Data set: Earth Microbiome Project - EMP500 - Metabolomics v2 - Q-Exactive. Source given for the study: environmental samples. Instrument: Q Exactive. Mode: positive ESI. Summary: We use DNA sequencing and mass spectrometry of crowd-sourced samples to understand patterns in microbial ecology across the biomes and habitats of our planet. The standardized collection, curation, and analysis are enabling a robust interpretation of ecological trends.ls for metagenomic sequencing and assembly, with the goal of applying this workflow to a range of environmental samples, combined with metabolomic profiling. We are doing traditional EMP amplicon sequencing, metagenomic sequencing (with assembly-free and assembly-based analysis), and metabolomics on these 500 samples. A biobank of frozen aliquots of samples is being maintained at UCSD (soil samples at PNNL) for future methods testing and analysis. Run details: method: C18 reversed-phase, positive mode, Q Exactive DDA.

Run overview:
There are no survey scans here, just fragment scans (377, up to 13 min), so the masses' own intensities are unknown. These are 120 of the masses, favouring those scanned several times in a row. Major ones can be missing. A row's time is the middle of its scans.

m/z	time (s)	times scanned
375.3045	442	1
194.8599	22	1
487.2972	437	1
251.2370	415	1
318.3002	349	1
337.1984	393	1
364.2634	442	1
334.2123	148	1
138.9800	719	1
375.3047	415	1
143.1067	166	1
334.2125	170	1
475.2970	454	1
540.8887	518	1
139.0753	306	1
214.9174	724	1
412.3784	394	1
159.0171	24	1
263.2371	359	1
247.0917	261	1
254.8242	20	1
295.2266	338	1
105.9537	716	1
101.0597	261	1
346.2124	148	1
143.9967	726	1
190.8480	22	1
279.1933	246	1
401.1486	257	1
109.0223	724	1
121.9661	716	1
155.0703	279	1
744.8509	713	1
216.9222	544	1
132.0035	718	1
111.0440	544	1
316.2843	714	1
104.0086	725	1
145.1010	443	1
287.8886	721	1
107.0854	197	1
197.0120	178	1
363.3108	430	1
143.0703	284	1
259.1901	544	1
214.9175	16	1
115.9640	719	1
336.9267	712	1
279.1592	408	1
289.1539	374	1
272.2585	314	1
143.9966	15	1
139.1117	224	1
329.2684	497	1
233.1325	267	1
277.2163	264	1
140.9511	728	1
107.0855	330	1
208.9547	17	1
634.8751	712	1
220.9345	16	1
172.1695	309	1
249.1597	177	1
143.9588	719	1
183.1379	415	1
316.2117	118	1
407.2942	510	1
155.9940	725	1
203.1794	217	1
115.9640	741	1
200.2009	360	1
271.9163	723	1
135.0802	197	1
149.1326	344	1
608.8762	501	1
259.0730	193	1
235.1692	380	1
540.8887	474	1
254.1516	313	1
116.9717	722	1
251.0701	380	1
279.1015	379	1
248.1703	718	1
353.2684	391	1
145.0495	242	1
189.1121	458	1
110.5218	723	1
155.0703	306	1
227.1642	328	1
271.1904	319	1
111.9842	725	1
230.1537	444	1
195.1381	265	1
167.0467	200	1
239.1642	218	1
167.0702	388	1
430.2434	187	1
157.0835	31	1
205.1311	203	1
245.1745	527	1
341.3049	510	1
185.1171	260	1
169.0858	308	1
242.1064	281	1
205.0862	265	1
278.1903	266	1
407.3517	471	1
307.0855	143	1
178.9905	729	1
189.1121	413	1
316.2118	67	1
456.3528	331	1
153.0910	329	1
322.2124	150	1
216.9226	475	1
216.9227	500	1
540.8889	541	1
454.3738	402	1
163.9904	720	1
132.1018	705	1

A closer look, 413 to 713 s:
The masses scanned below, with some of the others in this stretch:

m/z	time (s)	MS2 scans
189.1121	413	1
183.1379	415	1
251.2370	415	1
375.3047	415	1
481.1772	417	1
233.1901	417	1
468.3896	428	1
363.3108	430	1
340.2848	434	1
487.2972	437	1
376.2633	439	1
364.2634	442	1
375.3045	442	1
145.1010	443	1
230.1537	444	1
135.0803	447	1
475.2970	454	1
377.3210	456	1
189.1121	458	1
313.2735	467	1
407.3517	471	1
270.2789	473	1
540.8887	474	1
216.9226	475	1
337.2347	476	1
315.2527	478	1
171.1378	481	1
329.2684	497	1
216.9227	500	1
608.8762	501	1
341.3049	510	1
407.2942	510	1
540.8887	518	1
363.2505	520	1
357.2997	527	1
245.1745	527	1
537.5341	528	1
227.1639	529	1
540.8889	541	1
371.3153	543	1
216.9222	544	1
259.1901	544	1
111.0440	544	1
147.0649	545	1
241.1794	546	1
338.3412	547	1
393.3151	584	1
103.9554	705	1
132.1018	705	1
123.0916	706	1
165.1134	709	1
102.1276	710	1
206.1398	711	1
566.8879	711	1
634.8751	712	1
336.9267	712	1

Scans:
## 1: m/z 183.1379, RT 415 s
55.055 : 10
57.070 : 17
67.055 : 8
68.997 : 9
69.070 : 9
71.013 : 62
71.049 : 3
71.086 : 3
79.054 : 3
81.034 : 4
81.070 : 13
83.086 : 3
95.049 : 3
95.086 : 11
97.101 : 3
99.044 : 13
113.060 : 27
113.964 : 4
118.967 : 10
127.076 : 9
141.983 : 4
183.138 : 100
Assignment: C11H19O2+; most likely C11H18O2 as [M+H]+. No structure assigned. Confidence 0.95.
Structure candidates for C11H18O2 [M+H]+, most likely first:
2-hexyl-2,3-dihydropyran-4-one, CCCCCCC1CC(=O)C=CO1, p=0.18
4-hexyl-3-hydroxycyclopent-2-en-1-one, CCCCCCC1CC(=O)C=C1O, p=0.04
3-methyl-2-pentyl-2,3-dihydropyran-4-one, CCCCCC1OC=CC(=O)C1C, p=0.04
2-methyl-2-pentyl-3H-pyran-4-one, CCCCCC1(C)CC(=O)C=CO1, p=0.04
none of these, p=0.70
Annotated peaks:
m/z 55.055 C4H7+
m/z 57.070 C4H9+
m/z 67.055 C5H7+
m/z 68.997 C3HO2+
m/z 69.070 C5H9+
m/z 71.013 C3H3O2+
m/z 71.049 C4H7O+
m/z 71.086 C5H11+
m/z 79.054 C6H7+
m/z 81.034 C5H5O+
m/z 81.070 C6H9+
m/z 83.086 C6H11+
m/z 95.049 C6H7O+ (loss of C5H12O)
m/z 95.086 C7H11+ (loss of C4H8O2)
m/z 97.101 C7H13+ (loss of C4H6O2)
m/z 99.044 C5H7O2+ (loss of C6H12)
m/z 113.060 C6H9O2+ (loss of C5H10)
m/z 127.076 C7H11O2+ (loss of C4H8)
m/z 183.138 C11H19O2+ (precursor)

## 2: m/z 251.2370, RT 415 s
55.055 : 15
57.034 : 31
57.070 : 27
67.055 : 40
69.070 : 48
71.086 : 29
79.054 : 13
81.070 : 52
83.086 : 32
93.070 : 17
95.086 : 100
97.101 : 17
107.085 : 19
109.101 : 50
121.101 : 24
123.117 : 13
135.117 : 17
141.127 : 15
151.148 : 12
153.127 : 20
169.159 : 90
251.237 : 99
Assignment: The ion is C17H31O+. Confidence 1.00. Likely class: Organooxygen compounds.
Annotated peaks:
m/z 55.055 C4H7+
m/z 57.034 C3H5O+
m/z 57.070 C4H9+
m/z 67.055 C5H7+
m/z 69.070 C5H9+
m/z 71.086 C5H11+
m/z 79.054 C6H7+
m/z 81.070 C6H9+
m/z 83.086 C6H11+
m/z 93.070 C7H9+
m/z 95.086 C7H11+
m/z 97.101 C7H13+
m/z 107.085 C8H11+
m/z 109.101 C8H13+
m/z 121.101 C9H13+
m/z 123.117 C9H15+
m/z 135.117 C10H15+
m/z 141.127 C9H17O+
m/z 151.148 C11H19+
m/z 153.127 C10H17O+ (loss of C7H14)
m/z 169.159 C11H21O+ (loss of C6H10)
m/z 251.237 C17H31O+ (precursor)

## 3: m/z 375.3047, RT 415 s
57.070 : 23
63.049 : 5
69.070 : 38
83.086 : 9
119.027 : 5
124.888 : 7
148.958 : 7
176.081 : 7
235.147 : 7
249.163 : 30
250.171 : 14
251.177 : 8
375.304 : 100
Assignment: The ion is C28H39+. This ion alone may not settle the call. Confidence 0.91.
Annotated peaks:
m/z 57.070 C4H9+
m/z 69.070 C5H9+
m/z 83.086 C6H11+
m/z 235.147 C18H19+
m/z 250.171 C19H22+•
m/z 375.304 C28H39+ (precursor)

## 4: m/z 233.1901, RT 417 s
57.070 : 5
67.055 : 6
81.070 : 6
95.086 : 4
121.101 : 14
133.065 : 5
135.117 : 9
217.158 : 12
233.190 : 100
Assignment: The ion is C16H25O+. Confidence 1.00.
Annotated peaks:
m/z 57.070 C4H9+
m/z 67.055 C5H7+
m/z 81.070 C6H9+
m/z 95.086 C7H11+
m/z 121.101 C9H13+
m/z 133.065 C9H9O+
m/z 135.117 C10H15+ (loss of C6H10O)
m/z 217.158 C15H21O+ (loss of CH4)
m/z 233.190 C16H25O+ (precursor)

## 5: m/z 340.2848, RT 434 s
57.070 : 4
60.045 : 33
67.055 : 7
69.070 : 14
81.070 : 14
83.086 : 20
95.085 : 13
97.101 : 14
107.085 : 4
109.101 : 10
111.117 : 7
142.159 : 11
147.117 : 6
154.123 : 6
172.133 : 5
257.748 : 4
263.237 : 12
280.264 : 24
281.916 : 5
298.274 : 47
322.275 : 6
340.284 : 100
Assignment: C20H38NO3+; most likely C20H37NO3 as [M+H]+. No structure assigned. Confidence 0.78. Likely class: Fatty Acyls.
Annotated peaks:
m/z 57.070 C4H9+
m/z 60.045 C2H6NO+
m/z 67.055 C5H7+
m/z 69.070 C5H9+
m/z 81.070 C6H9+
m/z 83.086 C6H11+
m/z 95.085 C7H11+
m/z 97.101 C7H13+
m/z 107.085 C8H11+
m/z 109.101 C8H13+
m/z 111.117 C8H15+
m/z 142.159 C9H20N+
m/z 147.117 C11H15+
m/z 154.123 C9H16NO+
m/z 172.133 C9H18NO2+
m/z 263.237 C18H31O+ (loss of C2H7NO2)
m/z 280.264 C18H34NO+ (loss of C2H4O2)
m/z 298.274 C18H36NO2+ (loss of C2H2O)
m/z 340.284 C20H38NO3+ (precursor)

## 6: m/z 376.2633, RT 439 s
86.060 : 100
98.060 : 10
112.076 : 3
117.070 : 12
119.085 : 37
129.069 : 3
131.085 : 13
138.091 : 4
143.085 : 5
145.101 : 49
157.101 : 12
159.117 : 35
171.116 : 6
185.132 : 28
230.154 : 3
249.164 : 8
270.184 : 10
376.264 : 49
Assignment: Tentative composition C26H34NO+. Confidence 0.58.
Annotated peaks:
m/z 86.060 C4H8NO+
m/z 98.060 C5H8NO+
m/z 117.070 C9H9+
m/z 119.085 C9H11+
m/z 131.085 C10H11+
m/z 143.085 C11H11+
m/z 145.101 C11H13+
m/z 157.101 C12H13+
m/z 159.117 C12H15+
m/z 171.116 C13H15+
m/z 185.132 C14H17+
m/z 249.164 C19H21+
m/z 376.264 C26H34NO+ (precursor)

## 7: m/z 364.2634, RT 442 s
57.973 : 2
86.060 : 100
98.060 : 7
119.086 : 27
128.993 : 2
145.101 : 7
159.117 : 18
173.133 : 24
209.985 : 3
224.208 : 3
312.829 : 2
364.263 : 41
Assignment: The ion is C25H34NO+. Confidence 0.96.
Annotated peaks:
m/z 86.060 C4H8NO+
m/z 98.060 C5H8NO+
m/z 119.086 C9H11+
m/z 145.101 C11H13+
m/z 159.117 C12H15+
m/z 173.133 C13H17+
m/z 364.263 C25H34NO+ (precursor)

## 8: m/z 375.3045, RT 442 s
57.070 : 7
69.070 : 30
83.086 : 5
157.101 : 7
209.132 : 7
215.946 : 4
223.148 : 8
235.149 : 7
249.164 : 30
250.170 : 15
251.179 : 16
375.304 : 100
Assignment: The ion is C28H39+. Confidence 1.00.
Annotated peaks:
m/z 57.070 C4H9+
m/z 69.070 C5H9+
m/z 83.086 C6H11+
m/z 157.101 C12H13+
m/z 209.132 C16H17+
m/z 223.148 C17H19+
m/z 235.149 C18H19+
m/z 249.164 C19H21+
m/z 251.179 C19H23+
m/z 375.304 C28H39+ (precursor)

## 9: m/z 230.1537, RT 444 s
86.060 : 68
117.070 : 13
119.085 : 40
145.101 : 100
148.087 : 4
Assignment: The ion is C15H20NO+. Confidence 0.99.
Annotated peaks:
m/z 86.060 C4H8NO+
m/z 117.070 C9H9+
m/z 119.085 C9H11+
m/z 145.101 C11H13+ (loss of C4H7NO)

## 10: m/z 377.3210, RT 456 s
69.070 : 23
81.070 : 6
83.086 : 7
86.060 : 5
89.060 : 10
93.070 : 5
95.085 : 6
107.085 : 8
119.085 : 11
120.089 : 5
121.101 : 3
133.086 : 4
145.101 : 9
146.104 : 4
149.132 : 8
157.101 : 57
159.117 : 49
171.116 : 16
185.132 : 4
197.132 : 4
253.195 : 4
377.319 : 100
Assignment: The ion is C28H41+. Confidence 0.99.
Structure candidates for C28H44O2 [M+H-2H2O]+, most likely first:
CC1=C(C=CC2=CCCC3(C)C2CCC3C(C)C=CC(C)C(C)C)CC(O)CC1O, p=0.06
CC(C)C(C)C=CC(C)C1CCC2C3=C(CCC21C)C1(C)CCC(O)CC1(O)C=C3 (in silico), p=0.05
none of these, p=0.89
Annotated peaks:
m/z 69.070 C5H9+
m/z 81.070 C6H9+
m/z 83.086 C6H11+
m/z 93.070 C7H9+
m/z 95.085 C7H11+
m/z 107.085 C8H11+
m/z 119.085 C9H11+
m/z 121.101 C9H13+
m/z 145.101 C11H13+
m/z 149.132 C11H17+
m/z 157.101 C12H13+
m/z 159.117 C12H15+
m/z 171.116 C13H15+
m/z 185.132 C14H17+
m/z 197.132 C15H17+
m/z 253.195 C19H25+
m/z 377.319 C28H41+ (precursor)

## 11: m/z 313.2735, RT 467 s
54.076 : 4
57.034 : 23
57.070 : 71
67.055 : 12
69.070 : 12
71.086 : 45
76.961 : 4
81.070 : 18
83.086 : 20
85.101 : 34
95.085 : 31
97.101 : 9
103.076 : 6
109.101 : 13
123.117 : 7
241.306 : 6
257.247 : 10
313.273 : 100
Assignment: [M+H-H2O]+ of MG 16:0, C19H38O4. Confidence 0.92.
Annotated peaks:
m/z 57.034 C3H5O+
m/z 57.070 C4H9+
m/z 67.055 C5H7+
m/z 69.070 C5H9+
m/z 71.086 C5H11+
m/z 81.070 C6H9+
m/z 83.086 C6H11+
m/z 85.101 C6H13+
m/z 95.085 C7H11+
m/z 97.101 C7H13+
m/z 103.076 C5H11O2+
m/z 109.101 C8H13+
m/z 123.117 C9H15+
m/z 257.247 C16H33O2+ (loss of C3H4O)
m/z 313.273 C19H37O3+ (precursor)

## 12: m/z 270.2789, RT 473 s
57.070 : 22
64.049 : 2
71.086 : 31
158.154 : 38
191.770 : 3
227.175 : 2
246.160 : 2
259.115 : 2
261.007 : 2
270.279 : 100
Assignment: C17H36NO+; most likely C17H35NO as [M+H]+. No structure assigned. Confidence 0.97.
Structure candidates for C17H35NO [M+H]+, most likely first:
N,N-bis(2-ethylhexyl)formamide, CCCCC(CC)CN(C=O)CC(CC)CCCC, p=0.28
N,N-dioctylformamide, CCCCCCCCN(C=O)CCCCCCCC, p=0.06
N-octylnonanamide, CCCCCCCCNC(=O)CCCCCCCC, p=0.04
none of these, p=0.62
Annotated peaks:
m/z 57.070 C4H9+
m/z 71.086 C5H11+
m/z 158.154 C9H20NO+
m/z 270.279 C17H36NO+ (precursor)

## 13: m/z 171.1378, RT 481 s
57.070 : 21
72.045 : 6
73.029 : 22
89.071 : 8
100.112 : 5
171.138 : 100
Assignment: The ion is C10H19O2+. Confidence 1.00.
Structure candidates for C10H18O2 [M+H]+, most likely first:
heptyl prop-2-enoate, C=CC(=O)OCCCCCCC, p=0.26
none of these, p=0.74
Annotated peaks:
m/z 57.070 C4H9+
m/z 73.029 C3H5O2+ (loss of C7H14)
m/z 171.138 C10H19O2+ (precursor)

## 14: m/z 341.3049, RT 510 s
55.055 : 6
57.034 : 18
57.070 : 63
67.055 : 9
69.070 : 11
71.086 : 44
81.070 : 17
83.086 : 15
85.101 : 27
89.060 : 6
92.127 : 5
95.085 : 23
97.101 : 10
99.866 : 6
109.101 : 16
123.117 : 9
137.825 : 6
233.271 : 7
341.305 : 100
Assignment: The ion is C21H41O3+. Confidence 1.00. Likely class: Glycerolipids.
Annotated peaks:
m/z 55.055 C4H7+
m/z 57.034 C3H5O+
m/z 57.070 C4H9+
m/z 67.055 C5H7+
m/z 69.070 C5H9+
m/z 71.086 C5H11+
m/z 81.070 C6H9+
m/z 83.086 C6H11+
m/z 85.101 C6H13+
m/z 95.085 C7H11+
m/z 97.101 C7H13+
m/z 109.101 C8H13+
m/z 123.117 C9H15+
m/z 341.305 C21H41O3+ (precursor)

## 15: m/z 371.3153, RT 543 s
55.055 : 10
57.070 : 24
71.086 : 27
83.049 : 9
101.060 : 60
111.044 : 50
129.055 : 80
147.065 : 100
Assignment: Level 2: Di(2-ethylhexyl) adipate | C22H42O4 | [M+H]+ | CCCCC(CC)COC(=O)CCCCC(=O)OCC(CC)CCCC. Belongs to Fatty Acyls.
Annotated peaks:
m/z 55.055 C4H7+
m/z 57.070 C4H9+ (piece *CCCC)
m/z 71.086 C5H11+
m/z 83.049 C5H7O+
m/z 101.060 C5H9O2+
m/z 111.044 C6H7O2+
m/z 129.055 C6H9O3+
m/z 147.065 C6H11O4+

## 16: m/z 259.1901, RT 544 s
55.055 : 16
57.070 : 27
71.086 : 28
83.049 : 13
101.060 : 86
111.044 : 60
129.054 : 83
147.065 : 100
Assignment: Likely Mono(2-ethylhexyl) adipate, CCCCC(CC)COC(=O)CCCCC(=O)O or a close isomer (C14H26O4, [M+H]+). Confidence 0.83. Likely class: Fatty Acyls.
Structure candidates for C14H26O4 [M+H]+, most likely first:
Mono(2-ethylhexyl) adipate, CCCCC(CC)COC(=O)CCCCC(=O)O, p=0.40
Diisobutyl adipate, CC(C)COC(=O)CCCCC(=O)OCC(C)C, p=0.04
none of these, p=0.56
Annotated peaks:
m/z 55.055 C4H7+
m/z 57.070 C4H9+
m/z 71.086 C5H11+
m/z 83.049 C5H7O+
m/z 101.060 C5H9O2+
m/z 111.044 C6H7O2+
m/z 129.054 C6H9O3+
m/z 147.065 C6H11O4+

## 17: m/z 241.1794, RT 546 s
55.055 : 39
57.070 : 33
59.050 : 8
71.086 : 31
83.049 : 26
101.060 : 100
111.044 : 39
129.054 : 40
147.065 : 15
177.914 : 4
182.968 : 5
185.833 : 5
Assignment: Elutes with scan 16, and the two masses fit one molecule, C14H26O4, as [M+H]+ there and [M+H-H2O]+ here. The ion is then C14H25O3+.
Structure candidates for C14H26O4 [M+H-H2O]+, most likely first:
Mono(2-ethylhexyl) adipate, CCCCC(CC)COC(=O)CCCCC(=O)O, p=0.10
none of these, p=0.90
Annotated peaks:
m/z 55.055 C4H7+
m/z 57.070 C4H9+
m/z 59.050 C3H7O+
m/z 71.086 C5H11+
m/z 83.049 C5H7O+
m/z 101.060 C5H9O2+
m/z 111.044 C6H7O2+
m/z 129.054 C6H9O3+

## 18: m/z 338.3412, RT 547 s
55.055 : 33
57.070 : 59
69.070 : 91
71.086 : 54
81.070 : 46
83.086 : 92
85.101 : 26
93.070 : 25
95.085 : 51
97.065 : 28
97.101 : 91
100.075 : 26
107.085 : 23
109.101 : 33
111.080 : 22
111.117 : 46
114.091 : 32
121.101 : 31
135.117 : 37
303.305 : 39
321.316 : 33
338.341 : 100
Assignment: Lipid FA 22:1 amide (C22H43NO, [M+H]+), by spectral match. Belongs to fatty acid amide.
Annotated peaks:
m/z 55.055 C4H7+
m/z 57.070 C4H9+
m/z 69.070 C5H9+
m/z 71.086 C5H11+
m/z 81.070 C6H9+
m/z 83.086 C6H11+
m/z 85.101 C6H13+
m/z 93.070 C7H9+
m/z 95.085 C7H11+
m/z 97.065 C6H9O+
m/z 97.101 C7H13+
m/z 100.075 C5H10NO+
m/z 107.085 C8H11+
m/z 109.101 C8H13+
m/z 111.080 C7H11O+
m/z 111.117 C8H15+
m/z 114.091 C6H12NO+
m/z 121.101 C9H13+
m/z 135.117 C10H15+
m/z 303.305 C22H39+ (loss of H2O + NH3)
m/z 321.316 C22H41O+ (loss of NH3)
m/z 338.341 C22H44NO+ (precursor)

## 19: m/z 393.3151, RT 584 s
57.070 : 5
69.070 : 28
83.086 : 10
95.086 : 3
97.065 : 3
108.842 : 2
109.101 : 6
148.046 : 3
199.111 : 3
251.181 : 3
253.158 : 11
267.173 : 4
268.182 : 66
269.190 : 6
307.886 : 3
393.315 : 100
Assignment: The ion is C28H41O+. Confidence 0.91. Likely class: Steroids and steroid derivatives.
Annotated peaks:
m/z 57.070 C4H9+
m/z 69.070 C5H9+
m/z 83.086 C6H11+
m/z 95.086 C7H11+
m/z 97.065 C6H9O+
m/z 109.101 C8H13+
m/z 253.158 C18H21O+
m/z 268.182 C19H24O+•
m/z 269.190 C19H25O+
m/z 393.315 C28H41O+ (precursor)

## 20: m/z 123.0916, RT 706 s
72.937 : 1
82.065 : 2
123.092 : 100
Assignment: The ion is C7H11N2+. Confidence 1.00.
Annotated peaks:
m/z 82.065 C5H8N+ (loss of C2H3N)
m/z 123.092 C7H11N2+ (precursor)

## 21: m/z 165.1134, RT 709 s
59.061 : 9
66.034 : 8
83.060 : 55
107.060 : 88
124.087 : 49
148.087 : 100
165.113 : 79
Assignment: The ion is C8H13N4+. Confidence 1.00.
Annotated peaks:
m/z 59.061 C2H7N2+
m/z 66.034 C4H4N+ (loss of C4H9N3)
m/z 83.060 C4H7N2+ (loss of C4H6N2)
m/z 107.060 C6H7N2+ (loss of C2H6N2)
m/z 124.087 C6H10N3+ (loss of C2H3N)
m/z 148.087 C8H10N3+ (loss of NH3)
m/z 165.113 C8H13N4+ (precursor)

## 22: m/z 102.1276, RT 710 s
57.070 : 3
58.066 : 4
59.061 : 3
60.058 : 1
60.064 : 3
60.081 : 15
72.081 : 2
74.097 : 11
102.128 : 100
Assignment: The ion is C6H16N+. Confidence 1.00. Likely class: Organonitrogen compounds.
Annotated peaks:
m/z 57.070 C4H9+ (loss of C2H7N)
m/z 58.066 C3H8N+ (loss of C3H8)
m/z 60.081 C3H10N+ (loss of C3H6)
m/z 72.081 C4H10N+ (loss of C2H6)
m/z 74.097 C4H12N+ (loss of C2H4)
m/z 102.128 C6H16N+ (precursor)

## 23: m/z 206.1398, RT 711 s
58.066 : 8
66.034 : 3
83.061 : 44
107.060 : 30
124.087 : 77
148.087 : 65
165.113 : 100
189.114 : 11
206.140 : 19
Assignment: The ion is C10H16N5+. Confidence 1.00.
Annotated peaks:
m/z 58.066 C3H8N+
m/z 83.061 C4H7N2+
m/z 107.060 C6H7N2+ (loss of C4H9N3)
m/z 124.087 C6H10N3+ (loss of C4H6N2)
m/z 148.087 C8H10N3+ (loss of C2H6N2)
m/z 165.113 C8H13N4+ (loss of C2H3N)
m/z 189.114 C10H13N4+ (loss of NH3)
m/z 206.140 C10H16N5+ (precursor)

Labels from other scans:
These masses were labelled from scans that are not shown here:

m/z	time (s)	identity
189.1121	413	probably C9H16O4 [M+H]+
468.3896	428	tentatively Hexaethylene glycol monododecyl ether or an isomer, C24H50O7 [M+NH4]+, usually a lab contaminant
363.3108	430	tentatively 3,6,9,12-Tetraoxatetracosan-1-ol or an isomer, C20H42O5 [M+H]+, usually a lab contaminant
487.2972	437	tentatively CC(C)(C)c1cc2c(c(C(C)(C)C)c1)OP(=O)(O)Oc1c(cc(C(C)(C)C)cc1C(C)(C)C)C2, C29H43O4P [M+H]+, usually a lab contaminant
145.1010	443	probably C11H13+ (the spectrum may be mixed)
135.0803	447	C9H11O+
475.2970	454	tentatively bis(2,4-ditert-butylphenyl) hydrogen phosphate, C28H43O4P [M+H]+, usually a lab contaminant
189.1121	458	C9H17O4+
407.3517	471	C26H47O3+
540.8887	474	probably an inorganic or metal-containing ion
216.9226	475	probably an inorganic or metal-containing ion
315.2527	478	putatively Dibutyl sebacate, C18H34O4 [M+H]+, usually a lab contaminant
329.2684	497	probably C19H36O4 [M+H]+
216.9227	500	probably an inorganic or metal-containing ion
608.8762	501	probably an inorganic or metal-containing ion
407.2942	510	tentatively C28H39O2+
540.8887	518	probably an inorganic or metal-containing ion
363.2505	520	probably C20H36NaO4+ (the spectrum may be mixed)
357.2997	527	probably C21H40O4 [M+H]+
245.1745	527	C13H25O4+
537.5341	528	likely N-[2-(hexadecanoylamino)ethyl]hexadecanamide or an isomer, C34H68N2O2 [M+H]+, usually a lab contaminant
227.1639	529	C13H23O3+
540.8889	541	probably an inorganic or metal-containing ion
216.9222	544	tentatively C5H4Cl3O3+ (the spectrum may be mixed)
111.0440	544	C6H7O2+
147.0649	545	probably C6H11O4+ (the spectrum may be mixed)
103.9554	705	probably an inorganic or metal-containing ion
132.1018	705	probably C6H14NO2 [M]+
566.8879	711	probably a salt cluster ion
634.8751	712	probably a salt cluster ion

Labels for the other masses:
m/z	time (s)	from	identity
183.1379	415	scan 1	probably C11H18O2 [M+H]+
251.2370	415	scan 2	C17H31O+
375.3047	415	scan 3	probably C28H39+
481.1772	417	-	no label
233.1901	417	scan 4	C16H25O+
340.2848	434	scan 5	probably C20H37NO3 [M+H]+
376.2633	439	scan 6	tentatively C26H34NO+
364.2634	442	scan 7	C25H34NO+
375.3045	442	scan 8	C28H39+
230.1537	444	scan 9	C15H20NO+
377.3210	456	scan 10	C28H41+
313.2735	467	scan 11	MG 16:0, C19H38O4 [M+H-H2O]+
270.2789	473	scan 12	probably C17H35NO [M+H]+
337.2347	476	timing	probably [M+Na]+ of the molecule that gives 315.2527 (putatively Dibutyl sebacate), usually a lab contaminant
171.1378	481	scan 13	C10H19O2+
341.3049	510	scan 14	C21H41O3+
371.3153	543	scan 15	putatively Di(2-ethylhexyl) adipate, C22H42O4 [M+H]+, usually a lab contaminant
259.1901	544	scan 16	likely Mono(2-ethylhexyl) adipate or an isomer, C14H26O4 [M+H]+, usually a lab contaminant
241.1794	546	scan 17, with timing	probably [M+H-H2O]+ of the molecule that gives 259.1901 (likely Mono(2-ethylhexyl) adipate or an isomer), usually a lab contaminant
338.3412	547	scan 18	putatively FA 22:1 amide, C22H43NO [M+H]+, usually a lab contaminant
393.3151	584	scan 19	C28H41O+
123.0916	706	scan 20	C7H11N2+
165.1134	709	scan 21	C8H13N4+
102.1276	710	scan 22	C6H16N+
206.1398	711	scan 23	C10H16N5+
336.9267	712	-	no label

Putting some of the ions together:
- At 478 s, 2 masses probably come from one molecule, putatively Dibutyl sebacate (C18H34O4), usually a lab contaminant: 315.2527 [M+H]+ and 337.2347 [M+Na]+.
- At 544 s, 2 masses probably come from one molecule, likely Mono(2-ethylhexyl) adipate or an isomer (C14H26O4), usually a lab contaminant: 259.1901 [M+H]+ and 241.1794 [M+H-H2O]+.